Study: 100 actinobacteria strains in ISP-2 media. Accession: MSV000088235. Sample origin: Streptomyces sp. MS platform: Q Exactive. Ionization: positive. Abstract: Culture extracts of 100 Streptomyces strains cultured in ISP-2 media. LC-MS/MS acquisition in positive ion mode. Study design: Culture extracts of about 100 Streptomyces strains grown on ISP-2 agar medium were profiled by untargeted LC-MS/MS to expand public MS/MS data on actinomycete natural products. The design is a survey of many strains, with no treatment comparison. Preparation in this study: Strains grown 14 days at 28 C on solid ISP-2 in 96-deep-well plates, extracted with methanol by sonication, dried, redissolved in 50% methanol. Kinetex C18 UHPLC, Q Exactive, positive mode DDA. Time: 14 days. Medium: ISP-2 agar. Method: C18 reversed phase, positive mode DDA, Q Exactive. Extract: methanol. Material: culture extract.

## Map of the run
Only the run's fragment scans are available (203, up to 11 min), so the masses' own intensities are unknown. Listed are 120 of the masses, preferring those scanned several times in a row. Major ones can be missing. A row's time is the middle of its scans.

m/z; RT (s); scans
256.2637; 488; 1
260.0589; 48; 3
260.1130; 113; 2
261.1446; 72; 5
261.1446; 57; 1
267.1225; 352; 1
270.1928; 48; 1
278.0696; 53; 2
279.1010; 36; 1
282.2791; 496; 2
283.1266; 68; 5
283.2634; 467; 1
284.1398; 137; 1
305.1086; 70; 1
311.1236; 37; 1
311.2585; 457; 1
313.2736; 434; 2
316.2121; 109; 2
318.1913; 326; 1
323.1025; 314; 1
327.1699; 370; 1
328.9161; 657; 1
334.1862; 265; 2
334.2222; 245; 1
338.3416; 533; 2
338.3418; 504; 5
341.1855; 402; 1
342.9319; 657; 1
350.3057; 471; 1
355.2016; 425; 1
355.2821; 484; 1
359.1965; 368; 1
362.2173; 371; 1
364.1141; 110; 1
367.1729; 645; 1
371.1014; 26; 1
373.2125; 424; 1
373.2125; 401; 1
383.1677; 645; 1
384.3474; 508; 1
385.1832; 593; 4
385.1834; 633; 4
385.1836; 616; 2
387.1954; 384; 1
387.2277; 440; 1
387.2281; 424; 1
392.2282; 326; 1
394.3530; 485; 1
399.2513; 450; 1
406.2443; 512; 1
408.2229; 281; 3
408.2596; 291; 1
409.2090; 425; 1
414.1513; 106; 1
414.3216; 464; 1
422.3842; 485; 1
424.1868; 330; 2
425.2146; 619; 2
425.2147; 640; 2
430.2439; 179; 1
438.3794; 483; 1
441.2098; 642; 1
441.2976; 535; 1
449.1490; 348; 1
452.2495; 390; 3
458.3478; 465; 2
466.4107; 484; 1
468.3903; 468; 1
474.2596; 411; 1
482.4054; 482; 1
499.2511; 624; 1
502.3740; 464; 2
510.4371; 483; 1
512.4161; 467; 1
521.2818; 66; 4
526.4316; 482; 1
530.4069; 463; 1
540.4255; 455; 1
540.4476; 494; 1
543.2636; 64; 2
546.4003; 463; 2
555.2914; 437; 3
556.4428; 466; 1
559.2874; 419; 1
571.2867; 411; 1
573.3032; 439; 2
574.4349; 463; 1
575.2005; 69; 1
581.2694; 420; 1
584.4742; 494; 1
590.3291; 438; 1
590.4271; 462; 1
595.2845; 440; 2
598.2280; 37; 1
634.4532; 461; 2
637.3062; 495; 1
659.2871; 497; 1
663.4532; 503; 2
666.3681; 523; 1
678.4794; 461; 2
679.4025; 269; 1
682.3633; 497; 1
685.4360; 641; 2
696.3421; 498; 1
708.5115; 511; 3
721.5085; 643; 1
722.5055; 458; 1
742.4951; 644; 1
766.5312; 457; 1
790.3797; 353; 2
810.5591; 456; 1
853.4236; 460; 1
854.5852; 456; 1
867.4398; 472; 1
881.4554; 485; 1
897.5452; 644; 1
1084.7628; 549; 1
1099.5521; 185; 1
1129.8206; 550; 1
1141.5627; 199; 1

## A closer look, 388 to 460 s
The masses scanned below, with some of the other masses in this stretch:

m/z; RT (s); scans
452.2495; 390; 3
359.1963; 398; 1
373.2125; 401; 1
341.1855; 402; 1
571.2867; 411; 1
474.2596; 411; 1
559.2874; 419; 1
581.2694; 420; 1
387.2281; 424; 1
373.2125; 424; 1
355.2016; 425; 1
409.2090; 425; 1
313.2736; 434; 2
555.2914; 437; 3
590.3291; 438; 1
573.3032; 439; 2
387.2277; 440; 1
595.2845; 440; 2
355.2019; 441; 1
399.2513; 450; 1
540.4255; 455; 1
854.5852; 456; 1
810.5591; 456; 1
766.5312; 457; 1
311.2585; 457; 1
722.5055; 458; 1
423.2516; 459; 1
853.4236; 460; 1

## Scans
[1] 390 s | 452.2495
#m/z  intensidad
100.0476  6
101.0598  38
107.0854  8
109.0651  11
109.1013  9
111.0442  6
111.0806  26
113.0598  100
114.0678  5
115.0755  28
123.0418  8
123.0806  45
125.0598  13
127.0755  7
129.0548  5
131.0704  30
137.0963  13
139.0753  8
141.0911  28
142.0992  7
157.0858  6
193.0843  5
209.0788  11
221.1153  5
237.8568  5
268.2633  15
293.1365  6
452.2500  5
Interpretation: Tentative composition C20H38NO10+. (p = 0.55).
Peak assignments: m/z 101.0598 C5H9O2+; m/z 107.0854 C8H11+; m/z 109.0651 C7H9O+; m/z 109.1013 C8H13+; m/z 111.0442 C6H7O2+; m/z 111.0806 C7H11O+; m/z 113.0598 C6H9O2+; m/z 115.0755 C6H11O2+; m/z 125.0598 C7H9O2+; m/z 127.0755 C7H11O2+; m/z 129.0548 C6H9O3+; m/z 131.0704 C6H11O3+; m/z 137.0963 C9H13O+; m/z 139.0753 C8H11O2+; m/z 141.0911 C8H13O2+; m/z 157.0858 C8H13O3+; m/z 268.2633 C17H34NO+; m/z 452.2500 precursor

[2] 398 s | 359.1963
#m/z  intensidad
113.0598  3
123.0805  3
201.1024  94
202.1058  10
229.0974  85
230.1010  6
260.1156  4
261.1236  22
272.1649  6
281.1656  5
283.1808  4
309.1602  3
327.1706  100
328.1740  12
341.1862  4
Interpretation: Ion C20H27N2O4+, likely [M+H]+ of C20H26N2O4; structure open. (p = 0.96).
Peak assignments: m/z 201.1024 C12H13N2O+; m/z 229.0974 C13H13N2O2+; m/z 261.1236 C14H17N2O3+; m/z 272.1649 C17H22NO2+; m/z 281.1656 C18H21N2O+; m/z 283.1808 C18H23N2O+; m/z 327.1706 C19H23N2O3+

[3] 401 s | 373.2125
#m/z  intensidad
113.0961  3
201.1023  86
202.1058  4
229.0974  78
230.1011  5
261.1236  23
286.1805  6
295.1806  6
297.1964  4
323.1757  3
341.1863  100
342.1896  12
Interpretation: Tentative composition C21H29N2O4+. (p = 0.64).
Peak assignments: m/z 201.1023 C12H13N2O+; m/z 229.0974 C13H13N2O2+; m/z 261.1236 C14H17N2O3+; m/z 286.1805 C18H24NO2+; m/z 295.1806 C19H23N2O+; m/z 341.1863 C20H25N2O3+

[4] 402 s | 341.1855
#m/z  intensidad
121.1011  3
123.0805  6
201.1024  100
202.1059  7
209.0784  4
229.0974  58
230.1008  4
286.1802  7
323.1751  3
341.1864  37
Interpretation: Elutes with scan 2, and the two masses fit one molecule, C20H26N2O4, as [M+H]+ there and [M+H-H2O]+ here. That would make the ion C20H25N2O3+.
Peak assignments: m/z 201.1024 C12H13N2O+; m/z 229.0974 C13H13N2O2+; m/z 286.1802 C18H24NO2+; m/z 341.1864 precursor

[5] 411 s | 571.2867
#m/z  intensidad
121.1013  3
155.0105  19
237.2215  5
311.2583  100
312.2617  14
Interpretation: A weak lead: LPI 16:1, C25H47O12P, [M+H]+. (p = 0.64).
Peak assignments: m/z 155.0105 C3H8O5P+; m/z 237.2215 C16H29O+; m/z 311.2583 C19H35O3+

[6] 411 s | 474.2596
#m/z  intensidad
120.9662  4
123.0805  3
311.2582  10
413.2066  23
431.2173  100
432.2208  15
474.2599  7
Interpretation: A weak lead: LPE 16:1, C21H42NO7P, [M+Na]+. (p = 0.52).
Peak assignments: m/z 311.2582 C19H35O3+; m/z 413.2066 C19H35NaO6P+; m/z 431.2173 C19H37NaO7P+; m/z 474.2599 precursor

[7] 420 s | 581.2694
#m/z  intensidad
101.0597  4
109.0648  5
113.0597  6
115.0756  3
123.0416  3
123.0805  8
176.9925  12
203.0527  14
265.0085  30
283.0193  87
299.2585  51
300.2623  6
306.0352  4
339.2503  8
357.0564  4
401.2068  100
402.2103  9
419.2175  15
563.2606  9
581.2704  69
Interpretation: Likely the lipid LPI 15:0 (C24H47O12P, [M+Na]+). (p = 0.74).
Peak assignments: m/z 101.0597 C5H9O2+; m/z 109.0648 C7H9O+; m/z 113.0597 C6H9O2+; m/z 176.9925 C3H7NaO5P+; m/z 203.0527 C6H12NaO6+; m/z 265.0085 C6H11NaO8P+; m/z 283.0193 C6H13NaO9P+; m/z 299.2585 C18H35O3+; m/z 339.2503 C18H36NaO4+; m/z 401.2068 C18H35NaO6P+; m/z 419.2175 C18H37NaO7P+; m/z 563.2606 C24H45NaO11P+; m/z 581.2704 precursor

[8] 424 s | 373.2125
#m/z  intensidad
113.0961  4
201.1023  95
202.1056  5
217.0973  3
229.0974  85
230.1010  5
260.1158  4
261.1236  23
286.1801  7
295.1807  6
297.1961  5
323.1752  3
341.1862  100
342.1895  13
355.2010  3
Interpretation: Tentative composition C21H29N2O4+. (p = 0.64).
Peak assignments: m/z 201.1023 C12H13N2O+; m/z 229.0974 C13H13N2O2+; m/z 261.1236 C14H17N2O3+; m/z 286.1801 C18H24NO2+; m/z 295.1807 C19H23N2O+; m/z 297.1961 C19H25N2O+; m/z 341.1862 C20H25N2O3+

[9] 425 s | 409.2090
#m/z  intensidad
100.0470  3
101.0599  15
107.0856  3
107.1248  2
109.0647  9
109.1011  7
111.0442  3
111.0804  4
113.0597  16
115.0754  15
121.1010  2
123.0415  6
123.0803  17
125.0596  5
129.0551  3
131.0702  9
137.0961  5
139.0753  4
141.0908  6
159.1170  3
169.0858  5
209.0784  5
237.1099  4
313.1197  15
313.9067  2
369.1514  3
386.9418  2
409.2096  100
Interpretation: Ion C22H30N2NaO4+, likely [M+Na]+ of C22H30N2O4; structure open. Another ion of the same compound would help confirm this. (p = 0.86).
Peak assignments: m/z 101.0599 C5H9O2+; m/z 107.0856 C8H11+; m/z 109.0647 C7H9O+; m/z 109.1011 C8H13+; m/z 111.0442 C6H7O2+; m/z 111.0804 C7H11O+; m/z 113.0597 C6H9O2+; m/z 115.0754 C6H11O2+; m/z 121.1010 C9H13+; m/z 123.0415 C5H8NaO2+; m/z 125.0596 C7H9O2+; m/z 129.0551 C6H9O3+; m/z 131.0702 C6H11O3+; m/z 137.0961 C9H13O+; m/z 139.0753 C8H11O2+; m/z 141.0908 C8H13O2+; m/z 159.1170 C12H15+; m/z 169.0858 C9H13O3+; m/z 209.0784 C9H14NaO4+; m/z 237.1099 C11H18NaO4+; m/z 409.2096 precursor

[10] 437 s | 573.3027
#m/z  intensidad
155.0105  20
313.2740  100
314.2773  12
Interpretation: Likely the lipid LPI 16:0 (C25H49O12P, [M+H]+). (p = 0.89).
Peak assignments: m/z 155.0105 C3H8O5P+; m/z 313.2740 C19H37O3+

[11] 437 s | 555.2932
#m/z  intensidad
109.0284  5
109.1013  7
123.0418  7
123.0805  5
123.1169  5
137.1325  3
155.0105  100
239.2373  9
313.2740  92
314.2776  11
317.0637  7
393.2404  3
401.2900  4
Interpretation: Likely the lipid LPI 16:0 (C25H49O12P, [M+H-H2O]+). A better scan would help confirm this. (p = 0.77).
Peak assignments: m/z 109.0284 C6H5O2+; m/z 109.1013 C8H13+; m/z 123.1169 C9H15+; m/z 155.0105 C3H8O5P+; m/z 239.2373 C16H31O+; m/z 313.2740 C19H37O3+; m/z 317.0637 C9H18O10P+

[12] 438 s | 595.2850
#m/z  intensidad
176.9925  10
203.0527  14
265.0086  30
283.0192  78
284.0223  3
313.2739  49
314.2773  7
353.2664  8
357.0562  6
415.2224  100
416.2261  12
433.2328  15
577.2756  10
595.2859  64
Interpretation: Appears at about the same time as scan 10, and the two masses fit one molecule, C25H49O12P, as [M+H]+ there and [M+Na]+ here. Likely the lipid LPI 16:0 (C25H49O12P, [M+Na]+). (p = 0.83).
Peak assignments: m/z 176.9925 C3H7NaO5P+; m/z 203.0527 C6H12NaO6+; m/z 265.0086 C6H11NaO8P+; m/z 283.0192 C6H13NaO9P+; m/z 313.2739 C19H37O3+; m/z 353.2664 C19H38NaO4+; m/z 415.2224 C19H37NaO6P+; m/z 433.2328 C19H39NaO7P+; m/z 577.2756 C25H47NaO11P+; m/z 595.2859 precursor

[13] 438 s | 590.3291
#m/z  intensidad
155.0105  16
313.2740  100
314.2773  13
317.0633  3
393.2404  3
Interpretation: Elutes with scan 10, and the two masses fit one molecule, C25H49O12P, as [M+H]+ there and [M+NH4]+ here. Likely the lipid LPI 16:0 (C25H49O12P, [M+NH4]+). (p = 0.78).
Peak assignments: m/z 155.0105 C3H8O5P+; m/z 313.2740 C19H37O3+

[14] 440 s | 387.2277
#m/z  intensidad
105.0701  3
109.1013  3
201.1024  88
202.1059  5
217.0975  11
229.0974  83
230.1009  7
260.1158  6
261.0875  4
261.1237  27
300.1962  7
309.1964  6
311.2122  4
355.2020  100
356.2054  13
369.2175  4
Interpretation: Ion C22H31N2O4+, likely [M+H]+ of C22H30N2O4; structure open. (p = 0.93).
Peak assignments: m/z 201.1024 C12H13N2O+; m/z 217.0975 C12H13N2O2+; m/z 229.0974 C13H13N2O2+; m/z 261.1237 C14H17N2O3+; m/z 300.1962 C19H26NO2+; m/z 309.1964 C20H25N2O+; m/z 355.2020 C21H27N2O3+

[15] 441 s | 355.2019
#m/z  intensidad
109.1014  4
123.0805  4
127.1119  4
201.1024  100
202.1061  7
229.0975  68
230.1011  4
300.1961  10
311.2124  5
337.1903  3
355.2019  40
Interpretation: Ion formula C21H27N2O3+; adduct and structure open. (p = 0.98).
Peak assignments: m/z 201.1024 C12H13N2O+; m/z 229.0975 C13H13N2O2+; m/z 300.1961 C19H26NO2+; m/z 311.2124 C20H27N2O+; m/z 355.2019 precursor

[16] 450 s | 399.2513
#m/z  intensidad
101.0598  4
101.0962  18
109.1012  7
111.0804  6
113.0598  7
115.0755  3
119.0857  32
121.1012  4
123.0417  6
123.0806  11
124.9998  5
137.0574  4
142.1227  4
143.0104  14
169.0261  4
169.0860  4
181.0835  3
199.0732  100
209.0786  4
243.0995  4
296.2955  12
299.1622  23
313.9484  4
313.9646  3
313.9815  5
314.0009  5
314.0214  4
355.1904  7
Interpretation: Likely Tri(butoxyethyl)phosphate, CCCCOCCOP(=O)(OCCOCCCC)OCCOCCCC (C18H39O7P, [M+H]+). (p = 0.87). Likely class: Organic phosphoric acids and derivatives.
Peak assignments: m/z 101.0962 C6H13O+ (*CCOCCCC); m/z 109.1012 C8H13+; m/z 111.0804 C7H11O+; m/z 113.0598 C6H9O2+; m/z 119.0857 C9H11+; m/z 121.1012 C9H13+; m/z 124.9998 C2H6O4P+; m/z 143.0104 C2H8O5P+; m/z 169.0261 C4H10O5P+; m/z 169.0860 C9H13O3+; m/z 199.0732 C6H16O5P+; m/z 243.0995 C8H20O6P+; m/z 299.1622 C12H28O6P+ (*OP(=O)(OCCOCCCC)OCCOCCCC)
Candidates for C18H39O7P [M+H]+, with the chance of each: Tri(butoxyethyl)phosphate, CCCCOCCOP(=O)(OCCOCCCC)OCCOCCCC 0.87; other 0.13

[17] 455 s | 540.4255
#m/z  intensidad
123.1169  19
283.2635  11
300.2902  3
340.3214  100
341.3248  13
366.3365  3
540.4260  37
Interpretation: Ion C31H58NO6+, likely [M+H]+ of C31H57NO6; structure open. (p = 0.81).
Peak assignments: m/z 123.1169 C9H15+; m/z 283.2635 C18H35O2+; m/z 340.3214 C21H42NO2+; m/z 540.4260 precursor
Candidates for C31H57NO6 [M+H]+, with the chance of each: CCCCCCCCCCCCCCCC(=O)OCCN1C(C)(C)CC(OC(=O)CCC(=O)O)CC1(C)C (in silico) 0.23; other 0.77

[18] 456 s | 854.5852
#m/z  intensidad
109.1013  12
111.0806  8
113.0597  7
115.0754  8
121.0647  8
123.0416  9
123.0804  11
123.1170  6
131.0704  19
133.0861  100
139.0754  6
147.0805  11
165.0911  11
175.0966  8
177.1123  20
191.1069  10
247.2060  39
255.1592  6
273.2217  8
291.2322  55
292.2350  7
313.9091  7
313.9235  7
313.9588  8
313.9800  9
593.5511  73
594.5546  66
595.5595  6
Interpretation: Likely CCCCCCCCCc1ccc(OCCOCCOCCOCCOCCOCCOCCOCCOCCOCCOCCOCCOCCOCCO)cc1 (C43H80O15, [M+NH4]+). (p = 0.70).
Peak assignments: m/z 109.1013 C8H13+; m/z 111.0806 C7H11O+; m/z 113.0597 C6H9O2+; m/z 115.0754 C6H11O2+; m/z 121.0647 C8H9O+; m/z 123.1170 C9H15+; m/z 131.0704 C6H11O3+; m/z 133.0861 C6H13O3+ (*CCOCCOCCO); m/z 139.0754 C8H11O2+; m/z 147.0805 C10H11O+; m/z 165.0911 C10H13O2+; m/z 175.0966 C8H15O4+; m/z 177.1123 C8H17O4+ (*CCOCCOCCOCCO); m/z 191.1069 C12H15O2+; m/z 247.2060 C17H27O+ (*CCOc1ccc(CCCCCCCCC)cc1); m/z 255.1592 C14H23O4+; m/z 273.2217 C19H29O+; m/z 291.2322 C19H31O2+ (*CCOCCOc1ccc(CCCCCCCCC)cc1); m/z 593.5511 C38H73O4+
Candidates for C43H80O15 [M+NH4]+, with the chance of each: CCCCCCCCCc1ccc(OCCOCCOCCOCCOCCOCCOCCOCCOCCOCCOCCOCCOCCOCCO)cc1 0.70; other 0.30

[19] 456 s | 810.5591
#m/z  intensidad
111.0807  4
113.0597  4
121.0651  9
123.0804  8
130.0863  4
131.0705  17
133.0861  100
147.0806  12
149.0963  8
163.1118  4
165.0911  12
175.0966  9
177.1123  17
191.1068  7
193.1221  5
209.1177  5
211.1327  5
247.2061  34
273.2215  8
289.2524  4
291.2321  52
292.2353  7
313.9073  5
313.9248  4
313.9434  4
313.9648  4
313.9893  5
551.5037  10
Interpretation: [M+NH4]+ of C41H76O14; a weak lead is CCCCCCCCCc1ccc(OCCOCCOCCOCCOCCOCCOCCOCCOCCOCCOCCOCCOCCO)cc1 or something close to it. (p = 0.52).
Peak assignments: m/z 121.0651 C8H9O+; m/z 131.0705 C6H11O3+; m/z 133.0861 C6H13O3+; m/z 147.0806 C10H11O+; m/z 149.0963 C10H13O+; m/z 163.1118 C11H15O+; m/z 165.0911 C10H13O2+; m/z 175.0966 C8H15O4+; m/z 177.1123 C8H17O4+; m/z 191.1068 C12H15O2+; m/z 193.1221 C12H17O2+; m/z 209.1177 C12H17O3+; m/z 211.1327 C12H19O3+; m/z 247.2061 C17H27O+; m/z 273.2215 C19H29O+; m/z 289.2524 C20H33O+; m/z 291.2321 C19H31O2+; m/z 551.5037 C35H67O4+
Candidates for C41H76O14 [M+NH4]+, with the chance of each: CCCCCCCCCc1ccc(OCCOCCOCCOCCOCCOCCOCCOCCOCCOCCOCCOCCOCCO)cc1 0.38; CCC(C)CCC(CC)c1ccc(OCCOCCOCCOCCOCCOCCOCCOCCOCCOCCOCCOCCOCCO)cc1 0.06; CCCCCCC(C)(C)c1ccc(OCCOCCOCCOCCOCCOCCOCCOCCOCCOCCOCCOCCOCCO)cc1 0.05; CCCCCC(C)(CC)c1ccc(OCCOCCOCCOCCOCCOCCOCCOCCOCCOCCOCCOCCOCCO)cc1 0.04; other 0.47

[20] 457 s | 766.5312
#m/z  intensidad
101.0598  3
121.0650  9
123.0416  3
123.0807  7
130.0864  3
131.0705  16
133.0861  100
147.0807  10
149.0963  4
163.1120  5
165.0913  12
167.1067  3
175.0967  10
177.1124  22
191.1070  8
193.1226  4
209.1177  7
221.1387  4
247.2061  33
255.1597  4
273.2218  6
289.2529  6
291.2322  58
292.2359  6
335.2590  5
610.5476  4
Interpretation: [M+NH4]+ of C39H72O13; a weak lead is CCCCCCCCCc1ccc(OCCOCCOCCOCCOCCOCCOCCOCCOCCOCCOCCOCCO)cc1 or something close to it. (p = 0.52).
Peak assignments: m/z 121.0650 C8H9O+; m/z 131.0705 C6H11O3+; m/z 133.0861 C6H13O3+; m/z 147.0807 C10H11O+; m/z 149.0963 C10H13O+; m/z 163.1120 C11H15O+; m/z 165.0913 C10H13O2+; m/z 175.0967 C8H15O4+; m/z 177.1124 C8H17O4+; m/z 191.1070 C12H15O2+; m/z 193.1226 C12H17O2+; m/z 209.1177 C12H17O3+; m/z 221.1387 C10H21O5+; m/z 247.2061 C17H27O+; m/z 273.2218 C19H29O+; m/z 289.2529 C20H33O+; m/z 291.2322 C19H31O2+; m/z 335.2590 C21H35O3+
Candidates for C39H72O13 [M+NH4]+, with the chance of each: CCCCCCCCCc1ccc(OCCOCCOCCOCCOCCOCCOCCOCCOCCOCCOCCOCCO)cc1 0.36; CCC(C)CCC(CC)c1ccc(OCCOCCOCCOCCOCCOCCOCCOCCOCCOCCOCCOCCO)cc1 0.04; CCCCCCC(C)(C)c1ccc(OCCOCCOCCOCCOCCOCCOCCOCCOCCOCCOCCOCCO)cc1 0.03; other 0.57

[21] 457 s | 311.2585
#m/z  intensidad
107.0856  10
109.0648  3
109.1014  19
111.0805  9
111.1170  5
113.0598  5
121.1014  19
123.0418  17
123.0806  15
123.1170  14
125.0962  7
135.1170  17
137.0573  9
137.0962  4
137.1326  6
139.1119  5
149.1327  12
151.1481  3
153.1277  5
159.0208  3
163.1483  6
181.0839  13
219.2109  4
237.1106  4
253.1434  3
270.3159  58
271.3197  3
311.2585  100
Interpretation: Tentative composition C19H35O3+. (p = 0.75).
Peak assignments: m/z 107.0856 C8H11+; m/z 109.0648 C7H9O+; m/z 109.1014 C8H13+; m/z 111.0805 C7H11O+; m/z 111.1170 C8H15+; m/z 113.0598 C6H9O2+; m/z 121.1014 C9H13+; m/z 123.1170 C9H15+; m/z 125.0962 C8H13O+; m/z 135.1170 C10H15+; m/z 137.0962 C9H13O+; m/z 137.1326 C10H17+; m/z 139.1119 C9H15O+; m/z 149.1327 C11H17+; m/z 151.1481 C11H19+; m/z 153.1277 C10H17O+; m/z 163.1483 C12H19+; m/z 219.2109 C16H27+; m/z 311.2585 precursor

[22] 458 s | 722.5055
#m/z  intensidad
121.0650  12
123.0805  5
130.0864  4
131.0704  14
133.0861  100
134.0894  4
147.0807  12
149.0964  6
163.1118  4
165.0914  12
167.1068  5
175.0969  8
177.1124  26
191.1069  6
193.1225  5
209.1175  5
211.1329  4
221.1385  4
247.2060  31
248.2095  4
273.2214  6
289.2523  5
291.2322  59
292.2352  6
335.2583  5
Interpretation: [M+NH4]+ of C37H68O12; a weak lead is CCCCCCCCCc1ccc(OCCOCCOCCOCCOCCOCCOCCOCCOCCOCCOCCO)cc1 or something close to it. (p = 0.53).
Peak assignments: m/z 121.0650 C8H9O+; m/z 131.0704 C6H11O3+; m/z 133.0861 C6H13O3+; m/z 147.0807 C10H11O+; m/z 149.0964 C10H13O+; m/z 163.1118 C11H15O+; m/z 165.0914 C10H13O2+; m/z 167.1068 C10H15O2+; m/z 175.0969 C8H15O4+; m/z 177.1124 C8H17O4+; m/z 191.1069 C12H15O2+; m/z 193.1225 C12H17O2+; m/z 209.1175 C12H17O3+; m/z 211.1329 C12H19O3+; m/z 247.2060 C17H27O+; m/z 273.2214 C19H29O+; m/z 289.2523 C20H33O+; m/z 291.2322 C19H31O2+; m/z 335.2583 C21H35O3+
Candidates for C37H68O12 [M+NH4]+, with the chance of each: CCCCCCCCCc1ccc(OCCOCCOCCOCCOCCOCCOCCOCCOCCOCCOCCO)cc1 0.39; CCCCCCC(C)(C)c1ccc(OCCOCCOCCOCCOCCOCCOCCOCCOCCOCCOCCO)cc1 0.05; CCC(C)CCC(CC)c1ccc(OCCOCCOCCOCCOCCOCCOCCOCCOCCOCCOCCO)cc1 0.05; CCCCCC(C)(CC)c1ccc(OCCOCCOCCOCCOCCOCCOCCOCCOCCOCCOCCO)cc1 0.04; other 0.47

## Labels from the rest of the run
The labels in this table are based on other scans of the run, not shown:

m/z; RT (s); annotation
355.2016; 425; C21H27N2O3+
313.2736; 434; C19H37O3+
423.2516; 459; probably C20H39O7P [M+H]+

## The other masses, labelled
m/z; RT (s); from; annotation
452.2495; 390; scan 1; tentatively C20H38NO10+
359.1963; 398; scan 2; probably C20H26N2O4 [M+H]+
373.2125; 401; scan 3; tentatively C21H29N2O4+
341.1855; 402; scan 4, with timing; probably [M+H-H2O]+ of the molecule that gives 359.1963 (C20H26N2O4)
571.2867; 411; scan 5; tentatively LPI 16:1, C25H47O12P [M+H]+
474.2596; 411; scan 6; tentatively LPE 16:1, C21H42NO7P [M+Na]+
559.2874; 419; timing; probably [M+H]+ of the molecule that gives 581.2694 (likely LPI 15:0)
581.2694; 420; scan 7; likely LPI 15:0, C24H47O12P [M+Na]+
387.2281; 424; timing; probably [M+H]+ of the molecule that gives 409.2090 (C22H30N2O4)
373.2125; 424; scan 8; tentatively C21H29N2O4+
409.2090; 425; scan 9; probably C22H30N2O4 [M+Na]+
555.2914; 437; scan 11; likely LPI 16:0, C25H49O12P [M+H-H2O]+
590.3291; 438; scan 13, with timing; probably [M+NH4]+ of the molecule that gives 573.3032 (likely LPI 16:0)
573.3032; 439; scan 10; likely LPI 16:0, C25H49O12P [M+H]+
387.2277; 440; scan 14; probably C22H30N2O4 [M+H]+
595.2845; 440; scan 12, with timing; probably [M+Na]+ of the molecule that gives 573.3032 (likely LPI 16:0)
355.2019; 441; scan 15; C21H27N2O3+
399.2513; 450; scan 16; likely Tri(butoxyethyl)phosphate, C18H39O7P [M+H]+, usually a lab contaminant
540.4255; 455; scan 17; probably C31H57NO6 [M+H]+
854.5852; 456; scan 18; likely CCCCCCCCCc1ccc(OCCOCCOCCOCCOCCOCCOCCOCCOCCOCCOCCOCCOCCOCCO)cc1, C43H80O15 [M+NH4]+, usually a lab contaminant
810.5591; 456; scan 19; tentatively CCCCCCCCCc1ccc(OCCOCCOCCOCCOCCOCCOCCOCCOCCOCCOCCOCCOCCO)cc1 or an isomer, C41H76O14 [M+NH4]+, usually a lab contaminant
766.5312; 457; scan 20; tentatively CCCCCCCCCc1ccc(OCCOCCOCCOCCOCCOCCOCCOCCOCCOCCOCCOCCO)cc1 or an isomer, C39H72O13 [M+NH4]+, usually a lab contaminant
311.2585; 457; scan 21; tentatively C19H35O3+
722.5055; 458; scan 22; tentatively CCCCCCCCCc1ccc(OCCOCCOCCOCCOCCOCCOCCOCCOCCOCCOCCO)cc1 or an isomer, C37H68O12 [M+NH4]+, usually a lab contaminant
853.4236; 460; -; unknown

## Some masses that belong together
- At 398 s, 2 masses probably come from one molecule, C20H26N2O4: 359.1963 [M+H]+ and 341.1855 [M+H-H2O]+.
- At 420 s, 2 masses probably come from one molecule, likely LPI 15:0 (C24H47O12P): 581.2694 [M+Na]+ and 559.2874 [M+H]+.
- At 425 s, 2 masses probably come from one molecule, C22H30N2O4: 409.2090 [M+Na]+ and 387.2281 [M+H]+.
- At 439 s, 3 masses probably come from one molecule, likely LPI 16:0 (C25H49O12P): 573.3032 [M+H]+, 595.2845 [M+Na]+ and 590.3291 [M+NH4]+.